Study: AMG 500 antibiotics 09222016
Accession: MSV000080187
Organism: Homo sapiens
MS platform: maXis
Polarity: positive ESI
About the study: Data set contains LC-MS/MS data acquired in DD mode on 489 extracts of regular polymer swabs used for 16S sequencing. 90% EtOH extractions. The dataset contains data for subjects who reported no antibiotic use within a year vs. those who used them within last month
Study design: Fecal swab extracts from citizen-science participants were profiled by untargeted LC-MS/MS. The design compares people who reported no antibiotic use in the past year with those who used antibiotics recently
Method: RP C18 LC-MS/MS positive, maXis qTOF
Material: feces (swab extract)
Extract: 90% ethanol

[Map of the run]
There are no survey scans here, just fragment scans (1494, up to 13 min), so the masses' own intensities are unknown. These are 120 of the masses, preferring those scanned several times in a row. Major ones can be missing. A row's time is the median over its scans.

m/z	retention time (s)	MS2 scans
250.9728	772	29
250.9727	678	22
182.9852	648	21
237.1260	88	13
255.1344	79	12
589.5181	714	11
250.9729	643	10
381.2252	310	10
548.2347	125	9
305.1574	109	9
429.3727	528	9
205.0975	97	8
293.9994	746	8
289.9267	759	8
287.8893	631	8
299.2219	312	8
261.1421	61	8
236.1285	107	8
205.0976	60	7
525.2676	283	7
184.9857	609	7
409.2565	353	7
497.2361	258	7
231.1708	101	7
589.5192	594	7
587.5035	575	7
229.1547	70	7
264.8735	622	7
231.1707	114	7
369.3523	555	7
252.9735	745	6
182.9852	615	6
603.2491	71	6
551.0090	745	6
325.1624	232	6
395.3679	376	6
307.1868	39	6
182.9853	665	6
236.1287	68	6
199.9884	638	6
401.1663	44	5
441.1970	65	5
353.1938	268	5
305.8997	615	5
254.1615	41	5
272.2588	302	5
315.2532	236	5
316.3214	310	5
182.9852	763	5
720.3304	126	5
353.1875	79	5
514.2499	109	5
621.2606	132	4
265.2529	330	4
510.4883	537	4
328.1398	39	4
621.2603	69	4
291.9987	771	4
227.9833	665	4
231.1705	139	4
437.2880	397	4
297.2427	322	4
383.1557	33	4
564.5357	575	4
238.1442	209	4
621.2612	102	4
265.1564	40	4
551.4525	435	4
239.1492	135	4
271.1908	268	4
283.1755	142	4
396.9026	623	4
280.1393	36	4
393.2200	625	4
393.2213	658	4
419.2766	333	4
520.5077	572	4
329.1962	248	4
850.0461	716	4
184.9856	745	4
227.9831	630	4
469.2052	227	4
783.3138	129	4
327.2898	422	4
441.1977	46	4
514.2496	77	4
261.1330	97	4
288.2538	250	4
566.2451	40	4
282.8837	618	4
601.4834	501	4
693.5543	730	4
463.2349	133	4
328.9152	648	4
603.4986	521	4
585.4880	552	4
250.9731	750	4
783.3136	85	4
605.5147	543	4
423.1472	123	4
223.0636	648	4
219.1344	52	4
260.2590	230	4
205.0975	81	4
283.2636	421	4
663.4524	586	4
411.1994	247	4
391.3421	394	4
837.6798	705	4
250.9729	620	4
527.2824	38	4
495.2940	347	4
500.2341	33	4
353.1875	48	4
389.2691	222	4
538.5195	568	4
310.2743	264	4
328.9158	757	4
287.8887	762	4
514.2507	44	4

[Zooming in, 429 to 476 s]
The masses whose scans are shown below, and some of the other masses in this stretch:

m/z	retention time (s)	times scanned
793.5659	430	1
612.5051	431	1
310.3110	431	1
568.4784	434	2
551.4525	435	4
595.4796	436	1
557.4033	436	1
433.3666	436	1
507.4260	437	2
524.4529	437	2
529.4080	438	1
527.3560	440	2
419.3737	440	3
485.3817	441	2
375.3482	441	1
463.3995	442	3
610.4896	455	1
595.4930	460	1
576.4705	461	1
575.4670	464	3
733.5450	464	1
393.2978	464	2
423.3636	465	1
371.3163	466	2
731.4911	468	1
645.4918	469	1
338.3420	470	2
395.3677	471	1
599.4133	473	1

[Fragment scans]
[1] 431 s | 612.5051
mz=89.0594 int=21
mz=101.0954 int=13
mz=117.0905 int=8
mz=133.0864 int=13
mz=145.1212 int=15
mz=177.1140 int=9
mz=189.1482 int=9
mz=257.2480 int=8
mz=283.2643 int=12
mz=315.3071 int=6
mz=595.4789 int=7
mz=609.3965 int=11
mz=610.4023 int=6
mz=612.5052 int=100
Best ion formula, uncertain: C32H70NO9+.
Assigned peaks:
- 101.0954: C6H13O+
- 117.0905: C6H13O2+
- 145.1212: C8H17O2+
- 189.1482: C10H21O3+
- 612.5052: C32H70NO9+ (precursor)

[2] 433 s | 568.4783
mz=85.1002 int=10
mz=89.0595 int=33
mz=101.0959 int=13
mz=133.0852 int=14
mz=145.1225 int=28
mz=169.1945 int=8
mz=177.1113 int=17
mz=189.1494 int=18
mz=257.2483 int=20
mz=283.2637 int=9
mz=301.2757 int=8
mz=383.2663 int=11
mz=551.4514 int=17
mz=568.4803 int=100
Composition C30H66NO8+; not identified further.
Assigned peaks:
- 85.1002: C6H13+
- 101.0959: C6H13O+
- 145.1225: C8H17O2+
- 169.1945: C12H25+
- 301.2757: C21H35N+•
- 551.4514: C30H63O8+
- 568.4803: C30H66NO8+ (precursor)

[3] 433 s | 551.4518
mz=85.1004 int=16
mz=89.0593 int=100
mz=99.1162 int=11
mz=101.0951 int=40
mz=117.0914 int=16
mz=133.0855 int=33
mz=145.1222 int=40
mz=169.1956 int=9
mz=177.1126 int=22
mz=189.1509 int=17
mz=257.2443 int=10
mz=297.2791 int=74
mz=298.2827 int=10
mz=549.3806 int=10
C30H63O8+; most likely C30H62O8 as [M+H]+. No structure assigned.
Possible structures for C30H62O8 [M+H]+ (probability):
- CCCCCCCCCCCCOCCOCCOCCOCCOCCOCCOCCOCCCC: 0.45
- CCCCCCCCCCCCCCCCOCCOCCOCCOCCOCCOCCOCCO: 0.07
- CCCCCCCCCCCCOCC(C)OCC(C)OCC(C)OCC(C)OCCOCCOCCO: 0.03
- something else: 0.45
Assigned peaks:
- 85.1004: C6H13+
- 99.1162: C7H15+
- 101.0951: C6H13O+
- 117.0914: C6H13O2+
- 145.1222: C8H17O2+
- 169.1956: C12H25+
- 297.2791: C19H37O2+

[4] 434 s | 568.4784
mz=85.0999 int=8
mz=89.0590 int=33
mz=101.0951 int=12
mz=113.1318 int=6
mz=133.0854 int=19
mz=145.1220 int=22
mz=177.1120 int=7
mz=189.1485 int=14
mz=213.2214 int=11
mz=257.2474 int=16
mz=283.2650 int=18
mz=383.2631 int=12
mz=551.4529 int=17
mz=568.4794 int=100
Elutes with scan 3, and together they fit one molecule, C30H62O8, as [M+H]+ there and [M+NH4]+ here. The ion is then C30H66NO8+.
Possible structures for C30H62O8 [M+NH4]+ (probability):
- CCCCCCCCCCCCOCCOCCOCCOCCOCCOCCOCCOCCCC: 0.45
- CCCCCCCCCCCCCCCCOCCOCCOCCOCCOCCOCCOCCO: 0.05
- CCCCCCCCCCCCOCCOCCOCCOCCOCCOCCOCCOCC(C)C (in silico): 0.03
- something else: 0.47
Assigned peaks:
- 101.0951: C6H13O+
- 113.1318: C8H17+
- 145.1220: C8H17O2+
- 189.1485: C10H21O3+
- 213.2214: C14H29O+
- 257.2474: C16H33O2+
- 383.2631: C18H39O8+
- 568.4794: C30H66NO8+ (precursor)

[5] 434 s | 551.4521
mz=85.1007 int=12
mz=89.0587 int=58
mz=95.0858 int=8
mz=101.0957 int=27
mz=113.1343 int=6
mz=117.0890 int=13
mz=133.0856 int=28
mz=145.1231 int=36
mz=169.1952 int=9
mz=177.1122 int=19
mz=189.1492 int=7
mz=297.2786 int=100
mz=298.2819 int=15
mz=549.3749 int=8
C30H63O8+; most likely C30H62O8 as [M+H]+. No structure assigned. Class: Organooxygen compounds.
Possible structures for C30H62O8 [M+H]+ (probability):
- CCCCCCCCCCCCOCCOCCOCCOCCOCCOCCOCCOCCCC: 0.45
- CCCCCCCCCCCCCCCCOCCOCCOCCOCCOCCOCCOCCO: 0.07
- CCCCCCCCCCCCOCC(C)OCC(C)OCC(C)OCC(C)OCCOCCOCCO: 0.03
- something else: 0.45
Assigned peaks:
- 85.1007: C6H13+
- 95.0858: C7H11+
- 101.0957: C6H13O+
- 169.1952: C12H25+
- 297.2786: C19H37O2+

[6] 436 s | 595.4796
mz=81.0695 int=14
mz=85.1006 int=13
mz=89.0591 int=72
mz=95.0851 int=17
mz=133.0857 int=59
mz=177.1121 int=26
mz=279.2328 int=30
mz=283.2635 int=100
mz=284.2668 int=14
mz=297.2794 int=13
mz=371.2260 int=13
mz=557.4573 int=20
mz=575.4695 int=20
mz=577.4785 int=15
Best ion formula, uncertain: C32H67O9+. The call may need more than this one scan.
Assigned peaks:
- 81.0695: C6H9+
- 85.1006: C6H13+
- 95.0851: C7H11+
- 371.2260: C16H35O9+

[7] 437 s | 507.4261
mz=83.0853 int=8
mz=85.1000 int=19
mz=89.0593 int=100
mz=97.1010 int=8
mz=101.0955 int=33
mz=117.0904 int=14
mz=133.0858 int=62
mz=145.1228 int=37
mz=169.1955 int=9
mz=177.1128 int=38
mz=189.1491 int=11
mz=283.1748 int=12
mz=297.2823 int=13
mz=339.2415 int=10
C28H59O7+; most likely C28H58O7 as [M+H]+. No structure assigned.
Possible structures for C28H58O7 [M+H]+ (probability):
- CCCCCCCCCCCCCCCCOCCOCCOCCOCCOCCOCCO: 0.44
- something else: 0.56
Assigned peaks:
- 83.0853: C6H11+
- 85.1000: C6H13+
- 97.1010: C7H13+
- 101.0955: C6H13O+
- 117.0904: C6H13O2+
- 145.1228: C8H17O2+
- 169.1955: C12H25+
- 283.1748: C12H27O7+

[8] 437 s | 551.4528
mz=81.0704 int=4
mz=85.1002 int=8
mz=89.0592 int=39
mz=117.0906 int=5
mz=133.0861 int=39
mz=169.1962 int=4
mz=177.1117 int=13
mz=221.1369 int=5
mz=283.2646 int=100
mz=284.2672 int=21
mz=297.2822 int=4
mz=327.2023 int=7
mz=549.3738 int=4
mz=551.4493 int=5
Composition C30H63O8+; not identified further. This scan alone may not settle the call.

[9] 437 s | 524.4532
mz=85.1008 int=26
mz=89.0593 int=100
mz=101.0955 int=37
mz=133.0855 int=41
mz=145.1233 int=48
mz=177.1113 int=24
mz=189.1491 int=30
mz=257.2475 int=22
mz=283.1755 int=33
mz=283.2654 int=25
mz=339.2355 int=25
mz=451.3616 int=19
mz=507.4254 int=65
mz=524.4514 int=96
Appears at about the same time as scan 7, and together they fit one molecule, C28H58O7, as [M+H]+ there and [M+NH4]+ here. [M+NH4]+ of C28H58O7; a weak lead is CCCCCCCCCCCCOCCOCCOCCOCCOCCOCCOCCCC or something close to it.
Possible structures for C28H58O7 [M+NH4]+ (probability):
- CCCCCCCCCCCCOCCOCCOCCOCCOCCOCCOCCCC: 0.42
- something else: 0.58
Assigned peaks:
- 85.1008: C6H13+
- 101.0955: C6H13O+
- 257.2475: C16H33O2+
- 451.3616: C24H51O7+
- 507.4254: C28H59O7+
- 524.4514: C28H62NO7+ (precursor)

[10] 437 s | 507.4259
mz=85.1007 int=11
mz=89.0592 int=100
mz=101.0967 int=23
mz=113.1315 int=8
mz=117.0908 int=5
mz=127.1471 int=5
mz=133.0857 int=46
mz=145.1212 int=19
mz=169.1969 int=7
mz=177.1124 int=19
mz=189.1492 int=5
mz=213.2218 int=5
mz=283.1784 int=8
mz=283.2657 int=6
Appears at about the same time as scan 9, and the two masses fit one molecule, C28H58O7, as [M+NH4]+ there and [M+H]+ here. That would make the ion C28H59O7+.
Possible structures for C28H58O7 [M+H]+ (probability):
- CCCCCCCCCCCCCCCCOCCOCCOCCOCCOCCOCCO: 0.44
- something else: 0.56
Assigned peaks:
- 85.1007: C6H13+
- 101.0967: C6H13O+
- 113.1315: C8H17+
- 117.0908: C6H13O2+
- 127.1471: C9H19+
- 145.1212: C8H17O2+

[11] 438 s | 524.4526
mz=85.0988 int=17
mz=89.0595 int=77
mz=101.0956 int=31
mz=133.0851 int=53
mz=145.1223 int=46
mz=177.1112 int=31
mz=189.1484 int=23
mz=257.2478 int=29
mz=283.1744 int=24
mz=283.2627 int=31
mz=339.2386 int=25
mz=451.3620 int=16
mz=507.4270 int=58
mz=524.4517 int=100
Appears at about the same time as scan 7, and the two masses fit one molecule, C28H58O7, as [M+H]+ there and [M+NH4]+ here. [M+NH4]+ of C28H58O7; a weak lead is CCCCCCCCCCCCOCCOCCOCCOCCOCCOCCOCCCC or something close to it.
Possible structures for C28H58O7 [M+NH4]+ (probability):
- CCCCCCCCCCCCOCCOCCOCCOCCOCCOCCOCCCC: 0.42
- something else: 0.58
Assigned peaks:
- 101.0956: C6H13O+
- 145.1223: C8H17O2+
- 189.1484: C10H21O3+
- 257.2478: C16H33O2+
- 283.1744: C12H27O7+
- 283.2627: C18H35O2+
- 451.3620: C24H51O7+
- 524.4517: C28H62NO7+ (precursor)

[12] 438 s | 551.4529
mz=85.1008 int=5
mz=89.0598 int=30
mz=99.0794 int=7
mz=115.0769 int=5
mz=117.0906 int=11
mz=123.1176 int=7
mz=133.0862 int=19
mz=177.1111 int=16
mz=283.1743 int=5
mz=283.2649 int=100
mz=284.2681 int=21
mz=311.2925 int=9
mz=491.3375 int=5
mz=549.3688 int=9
Composition C30H63O8+; not identified further. This scan alone may not settle the call.

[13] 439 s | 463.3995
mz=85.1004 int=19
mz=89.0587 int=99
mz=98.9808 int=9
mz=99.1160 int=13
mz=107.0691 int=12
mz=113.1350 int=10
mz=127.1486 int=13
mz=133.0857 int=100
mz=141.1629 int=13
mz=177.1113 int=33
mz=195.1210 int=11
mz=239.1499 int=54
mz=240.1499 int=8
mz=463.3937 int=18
[M+H]+ of C26H54O6; a weak lead is 2-[2-[2-[2-(2-hexadecoxyethoxy)ethoxy]ethoxy]ethoxy]ethanol, CCCCCCCCCCCCCCCCOCCOCCOCCOCCOCCO or something close to it.
Possible structures for C26H54O6 [M+H]+ (probability):
- 2-[2-[2-[2-(2-hexadecoxyethoxy)ethoxy]ethoxy]ethoxy]ethanol, CCCCCCCCCCCCCCCCOCCOCCOCCOCCOCCO: 0.42
- something else: 0.58
Assigned peaks:
- 85.1004: C6H13+
- 99.1160: C7H15+
- 107.0691: C4H11O3+
- 127.1486: C9H19+
- 141.1629: C10H21+
- 463.3937: C26H55O6+ (precursor)

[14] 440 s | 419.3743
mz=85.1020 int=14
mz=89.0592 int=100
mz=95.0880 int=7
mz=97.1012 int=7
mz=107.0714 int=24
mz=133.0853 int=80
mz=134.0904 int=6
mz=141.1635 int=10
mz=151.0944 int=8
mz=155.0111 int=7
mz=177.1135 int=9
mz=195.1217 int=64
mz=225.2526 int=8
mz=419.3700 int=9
Likely 2-[2-[2-(2-hexadecoxyethoxy)ethoxy]ethoxy]ethanol, CCCCCCCCCCCCCCCCOCCOCCOCCOCCO or a close isomer (C24H50O5, [M+H]+).
Assigned peaks:
- 85.1020: C6H13+
- 97.1012: C7H13+
- 141.1635: C10H21+
- 195.1217: C8H19O5+
- 419.3700: C24H51O5+ (precursor)

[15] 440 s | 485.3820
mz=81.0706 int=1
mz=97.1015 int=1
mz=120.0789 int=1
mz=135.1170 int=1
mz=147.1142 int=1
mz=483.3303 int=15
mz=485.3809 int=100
Elutes with scan 13, and the two masses fit one molecule, C26H54O6, as [M+H]+ there and [M+Na]+ here. The ion is then C26H54NaO6+.

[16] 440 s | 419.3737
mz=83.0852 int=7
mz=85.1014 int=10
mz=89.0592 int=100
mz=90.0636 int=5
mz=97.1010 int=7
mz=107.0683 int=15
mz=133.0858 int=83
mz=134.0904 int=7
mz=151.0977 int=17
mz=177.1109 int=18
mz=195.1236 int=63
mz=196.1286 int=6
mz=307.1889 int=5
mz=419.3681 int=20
Best ion formula, uncertain: C24H51O5+. The call may need more than this one scan.
Possible structures for C24H50O5 [M+H]+ (probability):
- 2-[2-[2-(2-hexadecoxyethoxy)ethoxy]ethoxy]ethanol, CCCCCCCCCCCCCCCCOCCOCCOCCOCCO: 0.41
- something else: 0.59
Assigned peaks:
- 83.0852: C6H11+
- 85.1014: C6H13+
- 97.1010: C7H13+
- 419.3681: C24H51O5+ (precursor)

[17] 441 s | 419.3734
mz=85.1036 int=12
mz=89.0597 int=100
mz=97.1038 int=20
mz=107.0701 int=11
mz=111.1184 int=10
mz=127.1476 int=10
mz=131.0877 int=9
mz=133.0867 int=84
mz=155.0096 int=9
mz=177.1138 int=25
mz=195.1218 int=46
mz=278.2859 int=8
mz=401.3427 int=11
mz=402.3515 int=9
Best ion formula, uncertain: C24H51O5+. The call may need more than this one scan.
Possible structures for C24H50O5 [M+H]+ (probability):
- 2-[2-[2-(2-hexadecoxyethoxy)ethoxy]ethoxy]ethanol, CCCCCCCCCCCCCCCCOCCOCCOCCOCCO: 0.41
- something else: 0.59
Assigned peaks:
- 107.0701: C4H11O3+
- 127.1476: C9H19+
- 195.1218: C8H19O5+

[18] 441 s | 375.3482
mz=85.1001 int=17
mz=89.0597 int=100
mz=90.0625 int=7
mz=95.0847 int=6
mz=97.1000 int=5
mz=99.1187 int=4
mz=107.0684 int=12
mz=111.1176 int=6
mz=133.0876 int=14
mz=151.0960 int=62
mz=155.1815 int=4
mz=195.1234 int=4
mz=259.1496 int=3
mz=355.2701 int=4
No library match. No confident formula. Fragments with one fitting formula: 151.0960 C6H15O4+, 89.0597 C4H9O2+. Often a marker: 89.0597 (polyethylene glycol unit); isomers are possible.

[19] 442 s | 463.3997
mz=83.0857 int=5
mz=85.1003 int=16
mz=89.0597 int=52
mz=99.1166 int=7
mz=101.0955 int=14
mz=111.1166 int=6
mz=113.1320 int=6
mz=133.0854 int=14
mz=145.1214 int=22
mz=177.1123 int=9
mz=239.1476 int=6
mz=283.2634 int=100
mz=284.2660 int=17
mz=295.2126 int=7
C26H55O6+; most likely C26H54O6 as [M+H]+. No structure assigned. Much of the strong signal is not assigned to this ion.

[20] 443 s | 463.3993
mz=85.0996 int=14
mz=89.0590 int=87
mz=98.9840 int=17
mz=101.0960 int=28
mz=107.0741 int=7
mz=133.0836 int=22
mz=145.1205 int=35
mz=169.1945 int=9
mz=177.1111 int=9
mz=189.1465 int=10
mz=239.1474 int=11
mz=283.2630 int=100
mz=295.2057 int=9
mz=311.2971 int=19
C26H55O6+; most likely C26H54O6 as [M+H]+. No structure assigned. Much of the strong signal is not assigned to this ion.

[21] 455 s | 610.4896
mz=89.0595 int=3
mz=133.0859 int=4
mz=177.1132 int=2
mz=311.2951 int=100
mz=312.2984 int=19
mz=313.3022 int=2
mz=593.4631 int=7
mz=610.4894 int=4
Composition C32H68NO9+; not identified further.

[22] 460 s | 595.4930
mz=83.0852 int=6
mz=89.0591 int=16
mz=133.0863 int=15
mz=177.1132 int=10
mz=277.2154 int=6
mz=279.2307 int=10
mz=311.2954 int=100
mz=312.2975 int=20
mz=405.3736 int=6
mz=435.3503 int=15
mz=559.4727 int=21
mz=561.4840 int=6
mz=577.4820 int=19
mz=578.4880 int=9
Best ion formula, uncertain: C36H67O6+.

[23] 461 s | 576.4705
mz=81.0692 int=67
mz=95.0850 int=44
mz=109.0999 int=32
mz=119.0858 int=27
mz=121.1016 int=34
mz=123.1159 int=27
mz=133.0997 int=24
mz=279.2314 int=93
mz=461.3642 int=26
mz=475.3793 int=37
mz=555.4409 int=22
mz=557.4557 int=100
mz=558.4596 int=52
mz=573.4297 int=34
Best ion formula, uncertain: C36H63O5+. What was isolated is the M+1 isotope of that ion.

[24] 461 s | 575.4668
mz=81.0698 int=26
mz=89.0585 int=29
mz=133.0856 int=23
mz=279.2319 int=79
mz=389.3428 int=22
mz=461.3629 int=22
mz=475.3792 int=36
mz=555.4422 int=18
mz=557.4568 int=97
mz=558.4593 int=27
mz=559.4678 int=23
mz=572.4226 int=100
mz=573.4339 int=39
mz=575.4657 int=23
Best ion formula, uncertain: C36H63O5+.
Assigned peaks:
- 81.0698: C6H9+
- 279.2319: C18H31O2+
- 557.4568: C36H61O4+
- 575.4657: C36H63O5+ (precursor)

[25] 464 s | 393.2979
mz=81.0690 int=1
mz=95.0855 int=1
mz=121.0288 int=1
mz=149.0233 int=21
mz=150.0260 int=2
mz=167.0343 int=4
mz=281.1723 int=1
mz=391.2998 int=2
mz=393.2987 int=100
C22H42NaO4+; most likely C22H42O4 as [M+Na]+. No structure assigned.

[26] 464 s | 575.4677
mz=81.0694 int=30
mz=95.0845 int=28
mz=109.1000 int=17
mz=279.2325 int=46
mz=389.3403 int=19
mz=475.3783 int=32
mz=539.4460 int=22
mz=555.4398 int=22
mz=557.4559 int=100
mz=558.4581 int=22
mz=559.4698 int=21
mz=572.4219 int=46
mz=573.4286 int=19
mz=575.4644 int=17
Best ion formula, uncertain: C36H63O5+. This scan alone may not settle the call.
Assigned peaks:
- 81.0694: C6H9+
- 95.0845: C7H11+
- 109.1000: C8H13+
- 389.3403: C26H45O2+
- 475.3783: C30H51O4+
- 539.4460: C36H59O3+
- 557.4559: C36H61O4+
- 575.4644: C36H63O5+ (precursor)

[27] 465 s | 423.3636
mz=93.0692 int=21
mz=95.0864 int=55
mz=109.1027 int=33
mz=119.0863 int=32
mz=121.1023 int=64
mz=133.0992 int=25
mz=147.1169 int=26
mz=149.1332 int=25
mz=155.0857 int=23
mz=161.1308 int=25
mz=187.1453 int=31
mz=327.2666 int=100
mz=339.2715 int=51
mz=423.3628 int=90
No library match. No confident formula. Fragments with one fitting formula: 147.1169 C11H15+, 93.0692 C7H9+.

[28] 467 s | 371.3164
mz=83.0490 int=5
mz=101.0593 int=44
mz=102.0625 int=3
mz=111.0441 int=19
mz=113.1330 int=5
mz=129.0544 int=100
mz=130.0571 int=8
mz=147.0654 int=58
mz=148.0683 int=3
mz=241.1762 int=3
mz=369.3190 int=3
Appears at about the same time as scan 25, and the two masses fit one molecule, C22H42O4, as [M+Na]+ there and [M+H]+ here. [M+H]+ of C22H42O4, probably Di(2-ethylhexyl) adipate, CCCCC(CC)COC(=O)CCCCC(=O)OCC(CC)CCCC.
Possible structures for C22H42O4 [M+H]+ (probability):
- Di(2-ethylhexyl) adipate, CCCCC(CC)COC(=O)CCCCC(=O)OCC(CC)CCCC: 0.86
- something else: 0.14
Assigned peaks:
- 83.0490: C5H7O+
- 101.0593: C5H9O2+
- 111.0441: C6H7O2+
- 113.1330: C8H17+ (*CC(CC)CCCC)
- 129.0544: C6H9O3+
- 147.0654: C6H11O4+

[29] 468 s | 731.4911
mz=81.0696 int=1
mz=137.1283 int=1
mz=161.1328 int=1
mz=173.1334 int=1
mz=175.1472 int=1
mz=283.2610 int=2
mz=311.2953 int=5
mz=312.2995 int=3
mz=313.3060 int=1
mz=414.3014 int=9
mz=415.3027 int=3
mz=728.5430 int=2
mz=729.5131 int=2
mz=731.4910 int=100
Best ion formula, uncertain: C37H72NaO12+. Another ion of the same compound would help confirm this.

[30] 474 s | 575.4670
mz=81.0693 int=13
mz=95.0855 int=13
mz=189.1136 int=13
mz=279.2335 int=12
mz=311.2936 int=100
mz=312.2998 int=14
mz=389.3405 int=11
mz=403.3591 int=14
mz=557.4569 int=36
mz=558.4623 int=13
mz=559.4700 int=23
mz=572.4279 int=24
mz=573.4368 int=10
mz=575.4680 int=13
Best ion formula, uncertain: C36H63O5+.
Assigned peaks:
- 81.0693: C6H9+
- 95.0855: C7H11+
- 311.2936: C20H39O2+
- 389.3405: C26H45O2+
- 575.4680: C36H63O5+ (precursor)

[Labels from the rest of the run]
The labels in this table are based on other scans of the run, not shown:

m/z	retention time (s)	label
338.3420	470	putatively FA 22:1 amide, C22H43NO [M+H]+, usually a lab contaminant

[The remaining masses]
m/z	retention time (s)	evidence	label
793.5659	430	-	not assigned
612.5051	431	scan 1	tentatively C32H70NO9+, in a PEG-type series, so probably a contaminant
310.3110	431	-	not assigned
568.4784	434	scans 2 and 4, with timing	probably [M+NH4]+ of the molecule that gives 551.4525 (C30H62O8), in a PEG-type series, so probably a contaminant
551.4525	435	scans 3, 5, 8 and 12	probably C30H62O8 [M+H]+, in a PEG-type series, so probably a contaminant
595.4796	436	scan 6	tentatively C32H67O9+, in a PEG-type series, so probably a contaminant
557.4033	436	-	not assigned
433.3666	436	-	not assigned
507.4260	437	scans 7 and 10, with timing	probably [M+H]+ of the molecule that gives 524.4529 (tentatively CCCCCCCCCCCCOCCOCCOCCOCCOCCOCCOCCCC or an isomer), usually a lab contaminant
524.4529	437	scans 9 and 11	tentatively CCCCCCCCCCCCOCCOCCOCCOCCOCCOCCOCCCC or an isomer, C28H58O7 [M+NH4]+, usually a lab contaminant
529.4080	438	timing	probably [M+Na]+ of the molecule that gives 524.4529 (tentatively CCCCCCCCCCCCOCCOCCOCCOCCOCCOCCOCCCC or an isomer), usually a lab contaminant
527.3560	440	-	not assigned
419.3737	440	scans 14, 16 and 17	likely 2-[2-[2-(2-hexadecoxyethoxy)ethoxy]ethoxy]ethanol or an isomer, C24H50O5 [M+H]+, usually a lab contaminant
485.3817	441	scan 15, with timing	probably [M+Na]+ of the molecule that gives 463.3995 (C26H54O6), usually a lab contaminant
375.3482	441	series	probably an ethoxylated polymer, one of a series 44.026 Da apart in neutral mass
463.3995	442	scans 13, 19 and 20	tentatively 2-[2-[2-[2-(2-hexadecoxyethoxy)ethoxy]ethoxy]ethoxy]ethanol or an isomer, C26H54O6 [M+H]+, usually a lab contaminant
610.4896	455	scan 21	probably C32H68NO9+
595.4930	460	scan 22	tentatively C36H67O6+
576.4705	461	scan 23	perhaps an isotope peak of C36H63O5+
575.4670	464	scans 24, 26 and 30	tentatively C36H63O5+
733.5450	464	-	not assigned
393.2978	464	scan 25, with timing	probably [M+Na]+ of the molecule that gives 371.3163 (likely Di(2-ethylhexyl) adipate), usually a lab contaminant
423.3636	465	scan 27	not assigned
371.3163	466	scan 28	likely Di(2-ethylhexyl) adipate, C22H42O4 [M+H]+, usually a lab contaminant
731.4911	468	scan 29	tentatively C37H72NaO12+
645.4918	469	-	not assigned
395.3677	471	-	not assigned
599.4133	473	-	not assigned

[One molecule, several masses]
- At 435 s, 2 masses probably come from one molecule, C30H62O8, in a PEG-type series, so probably a contaminant: 551.4525 [M+H]+ and 568.4784 [M+NH4]+.
- At 437 s, 3 masses probably come from one molecule, tentatively CCCCCCCCCCCCOCCOCCOCCOCCOCCOCCOCCCC or an isomer (C28H58O7), usually a lab contaminant: 524.4529 [M+NH4]+, 507.4260 [M+H]+ and 529.4080 [M+Na]+.
- At 442 s, 2 masses probably come from one molecule, tentatively 2-[2-[2-[2-(2-hexadecoxyethoxy)ethoxy]ethoxy]ethoxy]ethanol or an isomer (C26H54O6), usually a lab contaminant: 463.3995 [M+H]+ and 485.3817 [M+Na]+.
- At 466 s, 2 masses probably come from one molecule, likely Di(2-ethylhexyl) adipate (C22H42O4), usually a lab contaminant: 371.3163 [M+H]+ and 393.2978 [M+Na]+.